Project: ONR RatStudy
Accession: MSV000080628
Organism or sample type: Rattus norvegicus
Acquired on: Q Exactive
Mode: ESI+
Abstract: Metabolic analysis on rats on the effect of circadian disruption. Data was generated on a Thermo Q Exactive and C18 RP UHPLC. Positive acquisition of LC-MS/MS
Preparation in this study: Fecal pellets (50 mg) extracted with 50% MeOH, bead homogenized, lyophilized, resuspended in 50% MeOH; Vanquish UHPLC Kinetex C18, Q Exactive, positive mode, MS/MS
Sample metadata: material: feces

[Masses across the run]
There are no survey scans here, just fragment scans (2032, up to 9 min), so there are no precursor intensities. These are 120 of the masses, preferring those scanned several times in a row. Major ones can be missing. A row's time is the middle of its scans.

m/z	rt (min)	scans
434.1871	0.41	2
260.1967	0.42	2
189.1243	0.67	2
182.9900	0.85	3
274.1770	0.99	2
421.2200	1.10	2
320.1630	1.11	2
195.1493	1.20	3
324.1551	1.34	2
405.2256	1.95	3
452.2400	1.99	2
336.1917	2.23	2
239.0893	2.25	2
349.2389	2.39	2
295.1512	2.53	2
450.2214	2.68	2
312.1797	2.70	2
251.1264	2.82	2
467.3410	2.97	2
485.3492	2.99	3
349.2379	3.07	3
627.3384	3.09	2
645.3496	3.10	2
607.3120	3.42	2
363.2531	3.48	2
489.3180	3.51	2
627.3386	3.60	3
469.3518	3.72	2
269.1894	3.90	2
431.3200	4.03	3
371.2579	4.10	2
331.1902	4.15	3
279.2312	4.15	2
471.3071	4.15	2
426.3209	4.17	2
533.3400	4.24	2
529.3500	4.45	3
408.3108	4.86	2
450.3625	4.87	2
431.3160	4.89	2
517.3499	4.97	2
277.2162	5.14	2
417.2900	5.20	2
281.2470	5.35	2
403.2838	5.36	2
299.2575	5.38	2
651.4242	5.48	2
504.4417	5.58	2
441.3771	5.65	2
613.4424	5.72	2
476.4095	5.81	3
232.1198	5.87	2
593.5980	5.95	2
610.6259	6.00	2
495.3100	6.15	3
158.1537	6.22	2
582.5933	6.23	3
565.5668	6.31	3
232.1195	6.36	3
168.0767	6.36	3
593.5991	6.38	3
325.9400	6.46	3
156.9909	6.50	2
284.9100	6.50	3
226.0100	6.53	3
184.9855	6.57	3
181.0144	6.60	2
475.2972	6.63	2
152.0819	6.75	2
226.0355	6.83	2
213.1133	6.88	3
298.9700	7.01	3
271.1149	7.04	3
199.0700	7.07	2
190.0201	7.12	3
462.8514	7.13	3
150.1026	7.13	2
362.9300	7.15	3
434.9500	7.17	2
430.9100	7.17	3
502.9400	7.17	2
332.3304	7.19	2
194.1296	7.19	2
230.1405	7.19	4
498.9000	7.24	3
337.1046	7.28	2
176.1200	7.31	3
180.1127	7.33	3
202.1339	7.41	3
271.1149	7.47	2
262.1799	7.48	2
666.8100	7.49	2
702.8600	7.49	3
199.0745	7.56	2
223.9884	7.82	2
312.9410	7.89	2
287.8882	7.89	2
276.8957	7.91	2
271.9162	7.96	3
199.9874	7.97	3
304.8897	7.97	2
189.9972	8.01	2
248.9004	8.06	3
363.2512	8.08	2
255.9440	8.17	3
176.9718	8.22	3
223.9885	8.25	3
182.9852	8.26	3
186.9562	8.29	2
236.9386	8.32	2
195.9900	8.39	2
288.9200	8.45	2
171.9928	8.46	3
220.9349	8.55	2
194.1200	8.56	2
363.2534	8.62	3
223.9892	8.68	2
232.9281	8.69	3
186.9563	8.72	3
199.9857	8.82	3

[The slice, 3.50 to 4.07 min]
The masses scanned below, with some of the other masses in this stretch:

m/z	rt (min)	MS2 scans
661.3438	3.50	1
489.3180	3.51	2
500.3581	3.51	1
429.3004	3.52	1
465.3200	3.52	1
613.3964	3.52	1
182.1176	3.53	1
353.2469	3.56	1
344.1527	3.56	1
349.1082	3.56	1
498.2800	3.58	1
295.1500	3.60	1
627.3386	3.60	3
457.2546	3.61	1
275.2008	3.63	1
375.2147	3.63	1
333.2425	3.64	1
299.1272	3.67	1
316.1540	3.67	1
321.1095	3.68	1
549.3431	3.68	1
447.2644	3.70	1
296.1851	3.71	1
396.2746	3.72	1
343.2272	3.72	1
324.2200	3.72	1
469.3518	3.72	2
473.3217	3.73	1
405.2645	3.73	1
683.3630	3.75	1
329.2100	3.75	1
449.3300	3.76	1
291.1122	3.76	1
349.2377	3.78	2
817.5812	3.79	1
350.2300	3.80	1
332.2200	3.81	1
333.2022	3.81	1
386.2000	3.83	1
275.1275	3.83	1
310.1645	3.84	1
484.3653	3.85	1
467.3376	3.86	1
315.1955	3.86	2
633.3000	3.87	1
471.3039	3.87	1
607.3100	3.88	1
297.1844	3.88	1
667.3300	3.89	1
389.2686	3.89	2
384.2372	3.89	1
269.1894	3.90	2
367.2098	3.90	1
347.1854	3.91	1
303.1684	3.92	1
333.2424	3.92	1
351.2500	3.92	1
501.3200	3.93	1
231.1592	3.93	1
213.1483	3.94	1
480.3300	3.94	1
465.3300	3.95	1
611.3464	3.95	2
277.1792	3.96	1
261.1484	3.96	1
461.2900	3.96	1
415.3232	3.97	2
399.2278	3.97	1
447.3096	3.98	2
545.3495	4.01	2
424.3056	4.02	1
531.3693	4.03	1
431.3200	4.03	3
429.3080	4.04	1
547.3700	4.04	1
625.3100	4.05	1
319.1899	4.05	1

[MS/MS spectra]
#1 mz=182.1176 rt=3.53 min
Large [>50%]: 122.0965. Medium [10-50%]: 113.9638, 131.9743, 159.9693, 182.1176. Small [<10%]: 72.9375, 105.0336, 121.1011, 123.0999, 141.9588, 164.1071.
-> Ion C10H16NO2+, likely [M+H]+ of C10H15NO2; structure open. (p = 0.97).
Peaks: m/z 105.0336 C7H5O+; m/z 122.0965 C8H12N+ (loss of C2H4O2); m/z 164.1071 C10H14NO+ (loss of H2O); m/z 182.1176 precursor
Candidates for C10H15NO2 [M+H]+, with the chance of each: 3-(2,4,5-trimethyl-1H-pyrrol-3-yl)propanoic acid, Cc1[nH]c(C)c(CCC(=O)O)c1C (13%); 3-(3,4,5-trimethyl-1H-pyrrol-2-yl)propanoic acid, Cc1[nH]c(CCC(=O)O)c(C)c1C (6%); none of these (81%)

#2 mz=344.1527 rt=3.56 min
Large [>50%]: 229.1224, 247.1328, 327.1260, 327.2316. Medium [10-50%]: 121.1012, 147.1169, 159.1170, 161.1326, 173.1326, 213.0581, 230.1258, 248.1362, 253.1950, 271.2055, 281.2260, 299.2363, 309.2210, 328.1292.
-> Ion C16H26NO5S+, likely [M+NH4]+ of C16H22O5S; structure open. (p = 0.96).
Peaks: m/z 121.1012 C9H13+; m/z 147.1169 C11H15+; m/z 159.1170 C12H15+; m/z 161.1326 C12H17+; m/z 173.1326 C13H17+; m/z 213.0581 C10H13O3S+; m/z 229.1224 C15H17O2+; m/z 247.1328 C15H19O3+; m/z 327.1260 C16H23O5S+ (loss of NH3)

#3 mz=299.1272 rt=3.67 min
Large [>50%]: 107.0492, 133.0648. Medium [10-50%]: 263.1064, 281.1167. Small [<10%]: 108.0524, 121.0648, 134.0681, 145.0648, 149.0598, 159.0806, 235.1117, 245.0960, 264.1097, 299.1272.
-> [M+H]+, C18H18O4, O=C1OCC(Cc2cccc(O)c2)C1Cc1cccc(O)c1, Enterolactone [level 2]. Belongs to Furanoid lignans.
Peaks: m/z 107.0492 C7H7O+ (*Cc1cccc(O)c1); m/z 121.0648 C8H9O+; m/z 133.0648 C9H9O+; m/z 145.0648 C10H9O+; m/z 149.0598 C9H9O2+; m/z 159.0806 C11H11O+; m/z 235.1117 C17H15O+ (loss of CH2O2 + H2O); m/z 245.0960 C18H13O+ (loss of 3 H2O); m/z 263.1064 C18H15O2+ (loss of 2 H2O); m/z 281.1167 C18H17O3+ (loss of H2O); m/z 299.1272 precursor

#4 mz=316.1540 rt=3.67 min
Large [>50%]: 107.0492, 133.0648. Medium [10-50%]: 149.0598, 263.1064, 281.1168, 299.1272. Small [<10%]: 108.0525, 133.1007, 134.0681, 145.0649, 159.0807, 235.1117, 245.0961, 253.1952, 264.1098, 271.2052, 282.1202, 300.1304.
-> Elutes with scan 3, and together they fit one molecule, C18H18O4, as [M+H]+ there and [M+NH4]+ here. Putatively Enterolactone (C18H18O4, [M+NH4]+): O=C1OCC(Cc2cccc(O)c2)C1Cc1cccc(O)c1.
Peaks: m/z 107.0492 C7H7O+ (*Cc1cccc(O)c1); m/z 133.0648 C9H9O+; m/z 145.0649 C10H9O+; m/z 149.0598 C9H9O2+; m/z 159.0807 C11H11O+; m/z 235.1117 C17H15O+; m/z 245.0961 C18H13O+; m/z 263.1064 C18H15O2+ (loss of 2 H2O + NH3); m/z 281.1168 C18H17O3+ (loss of H2O + NH3); m/z 299.1272 C18H19O4+ (loss of NH3)

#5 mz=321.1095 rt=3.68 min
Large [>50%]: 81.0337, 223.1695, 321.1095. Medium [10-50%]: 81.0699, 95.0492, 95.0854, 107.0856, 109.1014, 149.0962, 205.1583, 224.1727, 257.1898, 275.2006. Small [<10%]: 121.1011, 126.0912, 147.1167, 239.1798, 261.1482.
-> Elutes with scan 3, and the two masses fit one molecule, C18H18O4, as [M+H]+ there and [M+Na]+ here. [M+Na]+ of C18H18O4; probably Enterolactone, O=C1OCC(Cc2cccc(O)c2)C1Cc1cccc(O)c1 or a near isomer. Another ion of the same compound would help confirm this. (p = 0.82).
Peaks: m/z 81.0337 C5H5O+; m/z 81.0699 C6H9+; m/z 95.0492 C6H7O+; m/z 95.0854 C7H11+; m/z 107.0856 C8H11+; m/z 109.1014 C8H13+; m/z 121.1011 C9H13+; m/z 147.1167 C11H15+; m/z 149.0962 C10H13O+; m/z 321.1095 precursor

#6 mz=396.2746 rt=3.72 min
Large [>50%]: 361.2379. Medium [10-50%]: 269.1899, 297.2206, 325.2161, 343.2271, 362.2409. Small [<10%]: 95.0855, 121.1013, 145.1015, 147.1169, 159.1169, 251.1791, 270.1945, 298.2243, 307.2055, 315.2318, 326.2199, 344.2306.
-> Ion C22H38NO5+, likely [M+NH4]+ of C22H34O5; structure open. (p = 0.97). Class: Steroids and steroid derivatives.
Peaks: m/z 95.0855 C7H11+; m/z 121.1013 C9H13+; m/z 145.1015 C11H13+; m/z 147.1169 C11H15+; m/z 159.1169 C12H15+; m/z 251.1791 C19H23+; m/z 269.1899 C19H25O+; m/z 297.2206 C21H29O+; m/z 307.2055 C22H27O+; m/z 315.2318 C21H31O2+; m/z 325.2161 C22H29O2+; m/z 343.2271 C22H31O3+ (loss of 2 H2O + NH3); m/z 361.2379 C22H33O4+ (loss of H2O + NH3)

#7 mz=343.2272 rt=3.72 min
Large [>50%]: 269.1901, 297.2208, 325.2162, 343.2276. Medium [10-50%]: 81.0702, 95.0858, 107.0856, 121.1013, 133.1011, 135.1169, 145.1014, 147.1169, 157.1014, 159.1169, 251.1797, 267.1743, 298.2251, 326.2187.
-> Appears at about the same time as scan 6, and the two masses fit one molecule, C22H34O5, as [M+NH4]+ there and [M+H-2H2O]+ here. The ion is then C22H31O3+.
Peaks: m/z 81.0702 C6H9+; m/z 95.0858 C7H11+; m/z 107.0856 C8H11+; m/z 121.1013 C9H13+; m/z 133.1011 C10H13+; m/z 135.1169 C10H15+; m/z 145.1014 C11H13+; m/z 147.1169 C11H15+; m/z 157.1014 C12H13+; m/z 159.1169 C12H15+; m/z 251.1797 C19H23+ (loss of C3H8O3); m/z 267.1743 C19H23O+ (loss of C3H8O2); m/z 269.1901 C19H25O+ (loss of C3H6O2); m/z 297.2208 C21H29O+ (loss of CH2O2); m/z 325.2162 C22H29O2+ (loss of H2O); m/z 343.2276 precursor

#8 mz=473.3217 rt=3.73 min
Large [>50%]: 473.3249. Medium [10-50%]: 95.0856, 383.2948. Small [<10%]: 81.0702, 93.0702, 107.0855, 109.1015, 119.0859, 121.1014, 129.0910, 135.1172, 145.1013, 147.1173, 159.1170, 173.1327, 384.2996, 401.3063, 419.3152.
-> Best ion formula, uncertain: C27H46NaO5+. This scan alone may not settle the call. (p = 0.64).
Peaks: m/z 81.0702 C6H9+; m/z 93.0702 C7H9+; m/z 95.0856 C7H11+; m/z 107.0855 C8H11+; m/z 109.1015 C8H13+; m/z 119.0859 C9H11+; m/z 121.1014 C9H13+; m/z 129.0910 C7H13O2+; m/z 135.1172 C10H15+; m/z 145.1013 C11H13+; m/z 147.1173 C11H15+; m/z 159.1170 C12H15+; m/z 173.1327 C13H17+; m/z 383.2948 C26H39O2+; m/z 401.3063 C26H41O3+; m/z 473.3249 precursor

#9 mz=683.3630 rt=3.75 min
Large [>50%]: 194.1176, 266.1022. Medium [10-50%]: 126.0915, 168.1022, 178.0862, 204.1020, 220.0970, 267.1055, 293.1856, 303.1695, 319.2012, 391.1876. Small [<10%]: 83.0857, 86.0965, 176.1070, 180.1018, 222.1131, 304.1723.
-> Low-mass fragments fit 86.0965 C5H12N+, 83.0857 C6H11+. No formula scored well. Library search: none.

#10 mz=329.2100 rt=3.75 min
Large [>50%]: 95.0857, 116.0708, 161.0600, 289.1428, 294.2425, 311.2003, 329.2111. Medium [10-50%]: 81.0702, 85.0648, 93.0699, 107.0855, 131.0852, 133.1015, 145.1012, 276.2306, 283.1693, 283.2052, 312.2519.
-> Neutral losses: H2O to 311.2003, CH2O2 to 283.2052, C2H6O to 283.1693. Low-mass fragments fit 145.1012 C11H13+, 133.1015 C10H13+, 131.0852 C10H11+, 116.0708 C5H10NO2+, 107.0855 C8H11+, 95.0857 C7H11+, 93.0699 C7H9+, 81.0702 C6H9+. No formula scored well. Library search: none.

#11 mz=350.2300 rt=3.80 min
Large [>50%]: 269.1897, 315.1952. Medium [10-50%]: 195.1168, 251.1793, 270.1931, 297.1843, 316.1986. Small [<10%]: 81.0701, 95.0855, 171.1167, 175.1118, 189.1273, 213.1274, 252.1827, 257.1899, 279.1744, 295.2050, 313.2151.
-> Ion C20H32NO4+, likely [M+NH4]+ of C20H28O4; structure open. (p = 0.98).
Peaks: m/z 95.0855 C7H11+; m/z 171.1167 C13H15+; m/z 175.1118 C12H15O+; m/z 189.1273 C13H17O+; m/z 251.1793 C19H23+; m/z 257.1899 C18H25O+ (loss of C2H7NO3); m/z 269.1897 C19H25O+; m/z 279.1744 C20H23O+; m/z 297.1843 C20H25O2+ (loss of 2 H2O + NH3); m/z 315.1952 C20H27O3+ (loss of H2O + NH3)

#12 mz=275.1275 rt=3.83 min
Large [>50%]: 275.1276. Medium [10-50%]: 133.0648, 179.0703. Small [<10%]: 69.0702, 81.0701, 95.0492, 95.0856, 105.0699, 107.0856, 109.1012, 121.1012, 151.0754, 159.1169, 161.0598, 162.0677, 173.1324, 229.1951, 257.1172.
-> Ion formula C16H19O4+; adduct and structure open. (p = 1.00).
Peaks: m/z 69.0702 C5H9+; m/z 81.0701 C6H9+; m/z 95.0492 C6H7O+; m/z 95.0856 C7H11+; m/z 105.0699 C8H9+; m/z 107.0856 C8H11+; m/z 109.1012 C8H13+; m/z 121.1012 C9H13+; m/z 133.0648 C9H9O+; m/z 151.0754 C9H11O2+; m/z 159.1169 C12H15+; m/z 161.0598 C10H9O2+; m/z 162.0677 C10H10O2+•; m/z 173.1324 C13H17+; m/z 179.0703 C10H11O3+ (loss of C6H8O); m/z 257.1172 C16H17O3+ (loss of H2O); m/z 275.1276 precursor

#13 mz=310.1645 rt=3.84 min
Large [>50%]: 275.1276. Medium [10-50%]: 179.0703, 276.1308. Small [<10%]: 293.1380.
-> Best ion formula, uncertain: C16H24NO5+. (p = 0.60).
Peaks: m/z 179.0703 C10H11O3+; m/z 275.1276 C16H19O4+ (loss of H2O + NH3); m/z 293.1380 C16H21O5+ (loss of NH3)

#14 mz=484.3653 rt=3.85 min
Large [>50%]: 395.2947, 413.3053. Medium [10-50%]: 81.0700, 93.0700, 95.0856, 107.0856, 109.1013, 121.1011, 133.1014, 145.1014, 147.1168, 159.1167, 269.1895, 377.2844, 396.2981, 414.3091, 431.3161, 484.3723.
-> Ion C27H50NO6+, likely [M+NH4]+ of C27H46O6; structure open. (p = 0.96). Class: Steroids and steroid derivatives.
Peaks: m/z 81.0700 C6H9+; m/z 93.0700 C7H9+; m/z 95.0856 C7H11+; m/z 107.0856 C8H11+; m/z 109.1013 C8H13+; m/z 121.1011 C9H13+; m/z 133.1014 C10H13+; m/z 145.1014 C11H13+; m/z 147.1168 C11H15+; m/z 159.1167 C12H15+; m/z 395.2947 C27H39O2+; m/z 413.3053 C27H41O3+; m/z 431.3161 C27H43O4+ (loss of 2 H2O + NH3)

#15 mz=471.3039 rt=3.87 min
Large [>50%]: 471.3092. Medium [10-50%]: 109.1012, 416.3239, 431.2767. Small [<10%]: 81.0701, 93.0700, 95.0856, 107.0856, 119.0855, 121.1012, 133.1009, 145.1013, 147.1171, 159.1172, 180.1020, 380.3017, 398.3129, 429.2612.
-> Low-mass fragments fit 159.1172 C12H15+, 147.1171 C11H15+, 145.1013 C11H13+, 133.1009 C10H13+, 121.1012 C9H13+, 119.0855 C9H11+, 109.1012 C8H13+, 107.0856 C8H11+, 95.0856 C7H11+, 93.0700 C7H9+, 81.0701 C6H9+. No formula scored well. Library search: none.

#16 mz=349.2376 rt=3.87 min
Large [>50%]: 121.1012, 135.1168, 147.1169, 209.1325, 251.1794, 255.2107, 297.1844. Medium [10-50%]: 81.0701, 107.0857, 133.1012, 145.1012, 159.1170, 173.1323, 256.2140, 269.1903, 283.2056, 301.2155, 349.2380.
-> Ion formula C21H33O4+; adduct and structure open. (p = 1.00).
Peaks: m/z 81.0701 C6H9+; m/z 107.0857 C8H11+; m/z 121.1012 C9H13+; m/z 133.1012 C10H13+; m/z 135.1168 C10H15+; m/z 145.1012 C11H13+; m/z 147.1169 C11H15+; m/z 159.1170 C12H15+; m/z 173.1323 C13H17+; m/z 251.1794 C19H23+; m/z 255.2107 C19H27+ (loss of C2H6O4); m/z 269.1903 C19H25O+; m/z 283.2056 C20H27O+; m/z 297.1844 C20H25O2+; m/z 301.2155 C20H29O2+ (loss of CH4O2); m/z 349.2380 precursor

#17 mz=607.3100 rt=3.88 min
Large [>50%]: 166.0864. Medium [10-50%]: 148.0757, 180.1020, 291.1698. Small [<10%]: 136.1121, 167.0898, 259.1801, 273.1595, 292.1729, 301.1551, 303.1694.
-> Ion formula C33H43N4O7+; adduct and structure open. (p = 0.97).
Peaks: m/z 136.1121 C9H14N+; m/z 148.0757 C9H10NO+; m/z 166.0864 C9H12NO2+; m/z 180.1020 C10H14NO2+; m/z 273.1595 C16H21N2O2+; m/z 291.1698 C16H23N2O3+; m/z 301.1551 C17H21N2O3+

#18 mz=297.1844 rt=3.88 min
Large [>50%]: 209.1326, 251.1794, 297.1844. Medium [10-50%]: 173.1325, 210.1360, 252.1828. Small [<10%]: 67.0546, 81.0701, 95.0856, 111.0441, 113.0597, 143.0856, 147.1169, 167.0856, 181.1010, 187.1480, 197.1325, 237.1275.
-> Ion formula C20H25O2+; adduct and structure open. (p = 1.00).
Peaks: m/z 67.0546 C5H7+; m/z 81.0701 C6H9+; m/z 95.0856 C7H11+; m/z 111.0441 C6H7O2+; m/z 113.0597 C6H9O2+; m/z 143.0856 C11H11+; m/z 147.1169 C11H15+; m/z 167.0856 C13H11+; m/z 173.1325 C13H17+; m/z 181.1010 C14H13+; m/z 187.1480 C14H19+; m/z 197.1325 C15H17+; m/z 209.1326 C16H17+ (loss of C4H8O2); m/z 237.1275 C17H17O+ (loss of C3H8O); m/z 251.1794 C19H23+ (loss of CH2O2); m/z 297.1844 precursor

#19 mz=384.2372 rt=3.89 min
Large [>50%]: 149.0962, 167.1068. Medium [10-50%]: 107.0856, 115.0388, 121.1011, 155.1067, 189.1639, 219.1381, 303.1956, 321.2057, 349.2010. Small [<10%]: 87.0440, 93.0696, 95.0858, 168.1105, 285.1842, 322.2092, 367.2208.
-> Ion C20H34NO6+, likely [M+NH4]+ of C20H30O6; structure open. (p = 0.95).
Peaks: m/z 87.0440 C4H7O2+; m/z 93.0696 C7H9+; m/z 95.0858 C7H11+; m/z 107.0856 C8H11+; m/z 115.0388 C5H7O3+; m/z 121.1011 C9H13+; m/z 149.0962 C10H13O+; m/z 155.1067 C9H15O2+; m/z 167.1068 C10H15O2+; m/z 189.1639 C14H21+; m/z 219.1381 C14H19O2+; m/z 285.1842 C19H25O2+; m/z 303.1956 C19H27O3+; m/z 321.2057 C19H29O4+ (loss of CH5NO2); m/z 349.2010 C20H29O5+ (loss of H2O + NH3)

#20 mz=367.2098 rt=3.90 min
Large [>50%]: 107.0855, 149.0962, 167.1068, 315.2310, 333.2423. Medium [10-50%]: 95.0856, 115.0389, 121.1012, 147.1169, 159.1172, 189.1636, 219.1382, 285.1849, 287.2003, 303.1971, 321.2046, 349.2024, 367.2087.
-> Comes out with scan 19, and together they fit one molecule, C20H30O6, as [M+NH4]+ there and [M+H]+ here. The ion is then C20H31O6+.
Peaks: m/z 95.0856 C7H11+; m/z 107.0855 C8H11+; m/z 115.0389 C5H7O3+; m/z 121.1012 C9H13+; m/z 147.1169 C11H15+; m/z 149.0962 C10H13O+; m/z 159.1172 C12H15+; m/z 167.1068 C10H15O2+; m/z 189.1636 C14H21+; m/z 219.1382 C14H19O2+; m/z 285.1849 C19H25O2+; m/z 287.2003 C19H27O2+ (loss of CH4O4); m/z 303.1971 C19H27O3+ (loss of CH2O2 + H2O); m/z 321.2046 C19H29O4+ (loss of CH2O2); m/z 349.2024 C20H29O5+ (loss of H2O); m/z 367.2087 precursor

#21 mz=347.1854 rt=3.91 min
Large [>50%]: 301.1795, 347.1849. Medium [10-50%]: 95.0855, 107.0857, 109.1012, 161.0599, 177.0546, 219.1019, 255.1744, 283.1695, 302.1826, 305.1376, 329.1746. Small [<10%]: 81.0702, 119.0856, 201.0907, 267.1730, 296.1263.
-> Ion C20H27O5+, likely [M+H]+ of C20H26O5; structure open. (p = 0.88).
Peaks: m/z 81.0702 C6H9+; m/z 95.0855 C7H11+; m/z 107.0857 C8H11+; m/z 109.1012 C8H13+; m/z 119.0856 C9H11+; m/z 161.0599 C10H9O2+; m/z 177.0546 C10H9O3+; m/z 201.0907 C13H13O2+; m/z 219.1019 C13H15O3+; m/z 255.1744 C18H23O+ (loss of C2H4O4); m/z 267.1730 C19H23O+ (loss of CH4O4); m/z 283.1695 C19H23O2+ (loss of CH2O2 + H2O); m/z 301.1795 C19H25O3+ (loss of CH2O2); m/z 305.1376 C17H21O5+ (loss of C3H6); m/z 329.1746 C20H25O4+ (loss of H2O); m/z 347.1849 precursor

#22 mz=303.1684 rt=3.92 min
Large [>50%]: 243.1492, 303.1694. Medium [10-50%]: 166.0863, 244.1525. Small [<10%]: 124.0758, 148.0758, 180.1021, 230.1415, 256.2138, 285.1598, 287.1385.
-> Tentatively CCC1=C(C)C(=O)NC1=Cc1[nH]c(C)c(CCC(=O)O)c1C or a related isomer (C17H22N2O3, [M+H]+). (p = 0.51). Class: Tetrapyrroles and derivatives.
Peaks: m/z 124.0758 C7H10NO+; m/z 148.0758 C9H10NO+; m/z 166.0863 C9H12NO2+; m/z 180.1021 C10H14NO2+; m/z 243.1492 C15H19N2O+ (loss of C2H4O2); m/z 285.1598 C17H21N2O2+ (loss of H2O); m/z 303.1694 precursor
Candidates for C17H22N2O3 [M+H]+, with the chance of each: CCC1=C(C)C(=O)NC1=Cc1[nH]c(C)c(CCC(=O)O)c1C (29%); CCC1=C(CC)C(=Cc2[nH]cc(CCC(=O)O)c2C)NC1=O (5%); CCC1=C(C)C(=O)NC1=Cc1cc(C)c(CCCC(=O)O)[nH]1 (4%); none of these (62%)

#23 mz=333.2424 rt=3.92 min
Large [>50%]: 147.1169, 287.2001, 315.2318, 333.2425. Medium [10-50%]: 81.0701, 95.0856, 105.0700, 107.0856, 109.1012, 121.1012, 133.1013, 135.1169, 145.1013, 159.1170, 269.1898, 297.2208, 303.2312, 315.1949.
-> Ion formula C21H33O3+; adduct and structure open. (p = 1.00). Class: Steroids and steroid derivatives.
Peaks: m/z 81.0701 C6H9+; m/z 95.0856 C7H11+; m/z 105.0700 C8H9+; m/z 107.0856 C8H11+; m/z 109.1012 C8H13+; m/z 121.1012 C9H13+; m/z 133.1013 C10H13+; m/z 135.1169 C10H15+; m/z 145.1013 C11H13+; m/z 147.1169 C11H15+; m/z 159.1170 C12H15+; m/z 269.1898 C19H25O+; m/z 287.2001 C19H27O2+ (loss of C2H6O); m/z 297.2208 C21H29O+ (loss of 2 H2O); m/z 303.2312 C20H31O2+ (loss of CH2O); m/z 315.2318 C21H31O2+ (loss of H2O); m/z 333.2425 precursor

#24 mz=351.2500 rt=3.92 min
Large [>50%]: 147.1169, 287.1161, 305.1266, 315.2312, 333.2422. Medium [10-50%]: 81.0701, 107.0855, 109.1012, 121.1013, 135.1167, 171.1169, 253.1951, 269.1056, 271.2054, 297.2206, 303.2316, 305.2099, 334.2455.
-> Neutral losses: C2H6O to 305.2099. Low-mass fragments fit 147.1169 C11H15+, 135.1167 C10H15+, 121.1013 C9H13+, 109.1012 C8H13+, 107.0855 C8H11+, 81.0701 C6H9+. No formula scored well. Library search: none.

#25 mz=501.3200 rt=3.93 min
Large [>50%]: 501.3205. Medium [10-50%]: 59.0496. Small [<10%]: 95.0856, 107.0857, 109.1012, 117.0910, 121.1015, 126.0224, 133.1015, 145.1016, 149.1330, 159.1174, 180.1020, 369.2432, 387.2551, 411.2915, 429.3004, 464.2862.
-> Best ion formula, uncertain: C30H45O6+. This scan alone may not settle the call. (p = 0.78).
Peaks: m/z 59.0496 C3H7O+; m/z 95.0856 C7H11+; m/z 107.0857 C8H11+; m/z 109.1012 C8H13+; m/z 117.0910 C6H13O2+; m/z 121.1015 C9H13+; m/z 133.1015 C10H13+; m/z 145.1016 C11H13+; m/z 149.1330 C11H17+; m/z 159.1174 C12H15+; m/z 369.2432 C24H33O3+; m/z 387.2551 C24H35O4+; m/z 411.2915 C27H39O3+ (loss of C3H6O3); m/z 429.3004 C27H41O4+ (loss of C3H4O2); m/z 501.3205 precursor

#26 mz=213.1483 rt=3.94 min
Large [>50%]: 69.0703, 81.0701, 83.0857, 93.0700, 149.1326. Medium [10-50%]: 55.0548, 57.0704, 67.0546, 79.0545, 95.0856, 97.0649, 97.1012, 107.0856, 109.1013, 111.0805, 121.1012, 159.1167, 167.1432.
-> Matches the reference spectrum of Dodecanedioic acid. Formula C12H22O4, ion [M+H-H2O]+, structure C(CCCCCCCC(=O)O)CCC(=O)O. Branching and double-bond position are not determined by this spectrum. Compound class: Lipids and lipid-like molecules > Fatty Acyls.
Peaks: m/z 55.0548 C4H7+; m/z 57.0704 C4H9+; m/z 67.0546 C5H7+; m/z 69.0703 C5H9+; m/z 79.0545 C6H7+; m/z 81.0701 C6H9+; m/z 83.0857 C6H11+; m/z 93.0700 C7H9+; m/z 95.0856 C7H11+; m/z 97.0649 C6H9O+; m/z 97.1012 C7H13+; m/z 107.0856 C8H11+; m/z 109.1013 C8H13+; m/z 111.0805 C7H11O+; m/z 121.1012 C9H13+ (loss of C3H8O3); m/z 149.1326 C11H17+ (loss of CH2O2 + H2O); m/z 159.1167 C12H15+ (loss of 3 H2O); m/z 167.1432 C11H19O+ (loss of CH2O2)

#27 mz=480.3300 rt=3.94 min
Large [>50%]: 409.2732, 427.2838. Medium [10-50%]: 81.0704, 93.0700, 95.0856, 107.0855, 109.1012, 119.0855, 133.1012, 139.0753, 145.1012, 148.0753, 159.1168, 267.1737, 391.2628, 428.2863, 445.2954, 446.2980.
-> Ion formula C27H46NO6+; adduct and structure open. This scan alone may not settle the call. (p = 0.93).
Peaks: m/z 81.0704 C6H9+; m/z 93.0700 C7H9+; m/z 95.0856 C7H11+; m/z 107.0855 C8H11+; m/z 109.1012 C8H13+; m/z 119.0855 C9H11+; m/z 133.1012 C10H13+; m/z 139.0753 C8H11O2+; m/z 145.1012 C11H13+; m/z 159.1168 C12H15+; m/z 391.2628 C27H35O2+; m/z 409.2732 C27H37O3+; m/z 427.2838 C27H39O4+ (loss of 2 H2O + NH3); m/z 445.2954 C27H41O5+ (loss of H2O + NH3)

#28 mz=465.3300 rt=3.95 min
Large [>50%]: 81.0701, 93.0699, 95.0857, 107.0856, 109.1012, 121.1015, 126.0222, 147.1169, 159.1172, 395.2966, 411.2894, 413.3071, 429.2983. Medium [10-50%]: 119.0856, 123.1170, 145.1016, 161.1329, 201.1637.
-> Low-mass fragments fit 161.1329 C12H17+, 159.1172 C12H15+, 147.1169 C11H15+, 145.1016 C11H13+, 123.1170 C9H15+, 121.1015 C9H13+, 119.0856 C9H11+, 109.1012 C8H13+, 107.0856 C8H11+, 95.0857 C7H11+, 93.0699 C7H9+, 81.0701 C6H9+. No formula scored well. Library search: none.

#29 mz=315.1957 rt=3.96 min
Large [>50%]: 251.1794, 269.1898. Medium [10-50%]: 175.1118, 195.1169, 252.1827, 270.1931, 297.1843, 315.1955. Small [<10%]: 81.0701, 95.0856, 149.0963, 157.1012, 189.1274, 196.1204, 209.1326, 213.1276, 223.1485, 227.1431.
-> Ion formula C20H27O3+; adduct and structure open. (p = 1.00).
Peaks: m/z 81.0701 C6H9+; m/z 95.0856 C7H11+; m/z 149.0963 C10H13O+; m/z 157.1012 C12H13+; m/z 175.1118 C12H15O+; m/z 189.1274 C13H17O+; m/z 195.1169 C15H15+; m/z 209.1326 C16H17+; m/z 213.1276 C15H17O+; m/z 223.1485 C17H19+ (loss of C3H8O3); m/z 227.1431 C16H19O+ (loss of C4H8O2); m/z 251.1794 C19H23+ (loss of CH2O2 + H2O); m/z 269.1898 C19H25O+ (loss of CH2O2); m/z 297.1843 C20H25O2+ (loss of H2O); m/z 315.1955 precursor

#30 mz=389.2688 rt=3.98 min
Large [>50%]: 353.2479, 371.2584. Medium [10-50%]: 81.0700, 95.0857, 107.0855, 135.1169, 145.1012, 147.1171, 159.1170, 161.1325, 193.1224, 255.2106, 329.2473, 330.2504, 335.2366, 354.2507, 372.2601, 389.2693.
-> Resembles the [M+H]+ spectrum of a known compound (CC(CCC(=O)O)C1CCC2C3C(=O)C(O)C4CC(O)CCC4(C)C3CCC12C, m/z 407.2792); the precursor differs by -H2O. 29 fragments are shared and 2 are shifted. Ion formula C24H37O4+. The link is tentative.
Peaks: m/z 81.0700 C6H9+; m/z 95.0857 C7H11+; m/z 107.0855 C8H11+; m/z 135.1169 C10H15+; m/z 145.1012 C11H13+; m/z 147.1171 C11H15+; m/z 159.1170 C12H15+; m/z 161.1325 C12H17+; m/z 193.1224 C12H17O2+; m/z 335.2366 C24H31O+ (loss of 3 H2O); m/z 353.2479 C24H33O2+ (loss of 2 H2O); m/z 371.2584 C24H35O3+ (loss of H2O); m/z 389.2693 precursor

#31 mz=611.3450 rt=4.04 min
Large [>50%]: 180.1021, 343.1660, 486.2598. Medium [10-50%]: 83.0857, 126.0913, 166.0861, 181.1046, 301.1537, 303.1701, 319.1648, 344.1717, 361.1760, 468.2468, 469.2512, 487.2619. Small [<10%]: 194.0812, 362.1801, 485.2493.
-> Ion C33H47N4O7+, likely [M+H]+ of C33H46N4O7; structure open. (p = 0.96).
Peaks: m/z 83.0857 C6H11+; m/z 126.0913 C7H12NO+; m/z 166.0861 C9H12NO2+; m/z 180.1021 C10H14NO2+; m/z 194.0812 C10H12NO3+; m/z 301.1537 C17H21N2O3+; m/z 303.1701 C17H23N2O3+; m/z 319.1648 C17H23N2O4+; m/z 343.1660 C19H23N2O4+; m/z 361.1760 C19H25N2O5+; m/z 468.2468 C26H34N3O5+; m/z 486.2598 C26H36N3O6+

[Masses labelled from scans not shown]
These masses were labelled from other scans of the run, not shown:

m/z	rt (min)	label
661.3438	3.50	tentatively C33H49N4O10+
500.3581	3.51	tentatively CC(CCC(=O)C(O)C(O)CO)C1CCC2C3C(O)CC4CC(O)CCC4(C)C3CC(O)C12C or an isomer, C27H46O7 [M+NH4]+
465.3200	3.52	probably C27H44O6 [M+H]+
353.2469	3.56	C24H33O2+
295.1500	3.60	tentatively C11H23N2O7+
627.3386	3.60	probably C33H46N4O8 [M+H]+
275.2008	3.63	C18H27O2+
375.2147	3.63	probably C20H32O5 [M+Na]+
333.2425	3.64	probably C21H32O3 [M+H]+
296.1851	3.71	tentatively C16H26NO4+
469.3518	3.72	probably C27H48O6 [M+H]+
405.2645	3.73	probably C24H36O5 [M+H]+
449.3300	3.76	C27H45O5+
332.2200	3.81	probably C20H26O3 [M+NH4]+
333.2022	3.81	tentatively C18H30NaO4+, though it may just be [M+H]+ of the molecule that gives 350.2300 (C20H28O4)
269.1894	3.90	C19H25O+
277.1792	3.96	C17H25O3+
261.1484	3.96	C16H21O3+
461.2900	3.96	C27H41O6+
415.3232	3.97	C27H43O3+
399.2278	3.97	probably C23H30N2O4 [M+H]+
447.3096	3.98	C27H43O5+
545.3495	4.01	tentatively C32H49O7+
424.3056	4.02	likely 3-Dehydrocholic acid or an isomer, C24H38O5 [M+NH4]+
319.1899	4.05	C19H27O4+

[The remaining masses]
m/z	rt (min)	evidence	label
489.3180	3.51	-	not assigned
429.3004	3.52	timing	probably [M+H-2H2O]+ of the molecule that gives 465.3200 (C27H44O6)
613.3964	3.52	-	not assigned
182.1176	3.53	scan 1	probably C10H15NO2 [M+H]+
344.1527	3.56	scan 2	probably C16H22O5S [M+NH4]+
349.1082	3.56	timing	probably [M+Na]+ of the molecule that gives 344.1527 (C16H22O5S)
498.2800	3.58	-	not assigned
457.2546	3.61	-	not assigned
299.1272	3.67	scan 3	putatively Enterolactone, C18H18O4 [M+H]+
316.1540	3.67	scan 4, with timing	probably [M+NH4]+ of the molecule that gives 299.1272 (putatively Enterolactone)
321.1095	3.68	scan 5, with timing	probably [M+Na]+ of the molecule that gives 299.1272 (putatively Enterolactone)
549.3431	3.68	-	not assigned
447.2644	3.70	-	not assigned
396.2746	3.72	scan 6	probably C22H34O5 [M+NH4]+
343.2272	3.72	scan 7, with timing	probably [M+H-2H2O]+ of the molecule that gives 396.2746 (C22H34O5)
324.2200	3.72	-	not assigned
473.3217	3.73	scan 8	tentatively C27H46NaO5+
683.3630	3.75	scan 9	not assigned
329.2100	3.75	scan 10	not assigned
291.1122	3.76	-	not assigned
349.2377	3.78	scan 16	C21H33O4+
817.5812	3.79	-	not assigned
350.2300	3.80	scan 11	probably C20H28O4 [M+NH4]+
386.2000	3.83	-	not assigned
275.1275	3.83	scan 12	C16H19O4+
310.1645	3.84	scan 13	tentatively C16H24NO5+
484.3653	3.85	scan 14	probably C27H46O6 [M+NH4]+
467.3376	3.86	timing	probably [M+H]+ of the molecule that gives 484.3653 (C27H46O6)
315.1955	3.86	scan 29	C20H27O3+
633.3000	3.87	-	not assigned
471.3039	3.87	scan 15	not assigned
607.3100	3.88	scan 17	C33H43N4O7+
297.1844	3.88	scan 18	C20H25O2+
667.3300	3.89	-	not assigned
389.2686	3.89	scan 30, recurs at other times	C24H37O4+ (perhaps background, or a peak's tail)
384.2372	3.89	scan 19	probably C20H30O6 [M+NH4]+
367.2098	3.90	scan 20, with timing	probably [M+H]+ of the molecule that gives 384.2372 (C20H30O6)
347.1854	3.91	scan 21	probably C20H26O5 [M+H]+
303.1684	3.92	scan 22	tentatively CCC1=C(C)C(=O)NC1=Cc1[nH]c(C)c(CCC(=O)O)c1C or an isomer, C17H22N2O3 [M+H]+
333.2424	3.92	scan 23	C21H33O3+
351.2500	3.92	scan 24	not assigned
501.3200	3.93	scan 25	tentatively C30H45O6+
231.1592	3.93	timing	probably [M+H]+ of the molecule that gives 213.1483 (putatively Dodecanedioic acid or an isomer)
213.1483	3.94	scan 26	putatively Dodecanedioic acid or an isomer, C12H22O4 [M+H-H2O]+
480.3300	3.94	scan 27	probably C27H46NO6+
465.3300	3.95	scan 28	not assigned
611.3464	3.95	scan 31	probably C33H46N4O7 [M+H]+
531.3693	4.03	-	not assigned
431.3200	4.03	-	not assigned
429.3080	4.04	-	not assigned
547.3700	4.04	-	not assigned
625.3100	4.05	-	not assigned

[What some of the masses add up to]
- At 3.52 min, 2 masses probably come from one molecule, C27H44O6: 465.3200 [M+H]+ and 429.3004 [M+H-2H2O]+.
- At 3.56 min, 2 masses probably come from one molecule, C16H22O5S: 344.1527 [M+NH4]+ and 349.1082 [M+Na]+.
- At 3.67 min, 3 masses probably come from one molecule, putatively Enterolactone (C18H18O4): 299.1272 [M+H]+, 321.1095 [M+Na]+ and 316.1540 [M+NH4]+.
- At 3.72 min, 2 masses probably come from one molecule, C22H34O5: 396.2746 [M+NH4]+ and 343.2272 [M+H-2H2O]+.
- At 3.85 min, 2 masses probably come from one molecule, C27H46O6: 484.3653 [M+NH4]+ and 467.3376 [M+H]+.
- At 3.89 min, 2 masses probably come from one molecule, C20H30O6: 384.2372 [M+NH4]+ and 367.2098 [M+H]+.
- At 3.94 min, 2 masses probably come from one molecule, putatively Dodecanedioic acid or an isomer (C12H22O4): 213.1483 [M+H-H2O]+ and 231.1592 [M+H]+.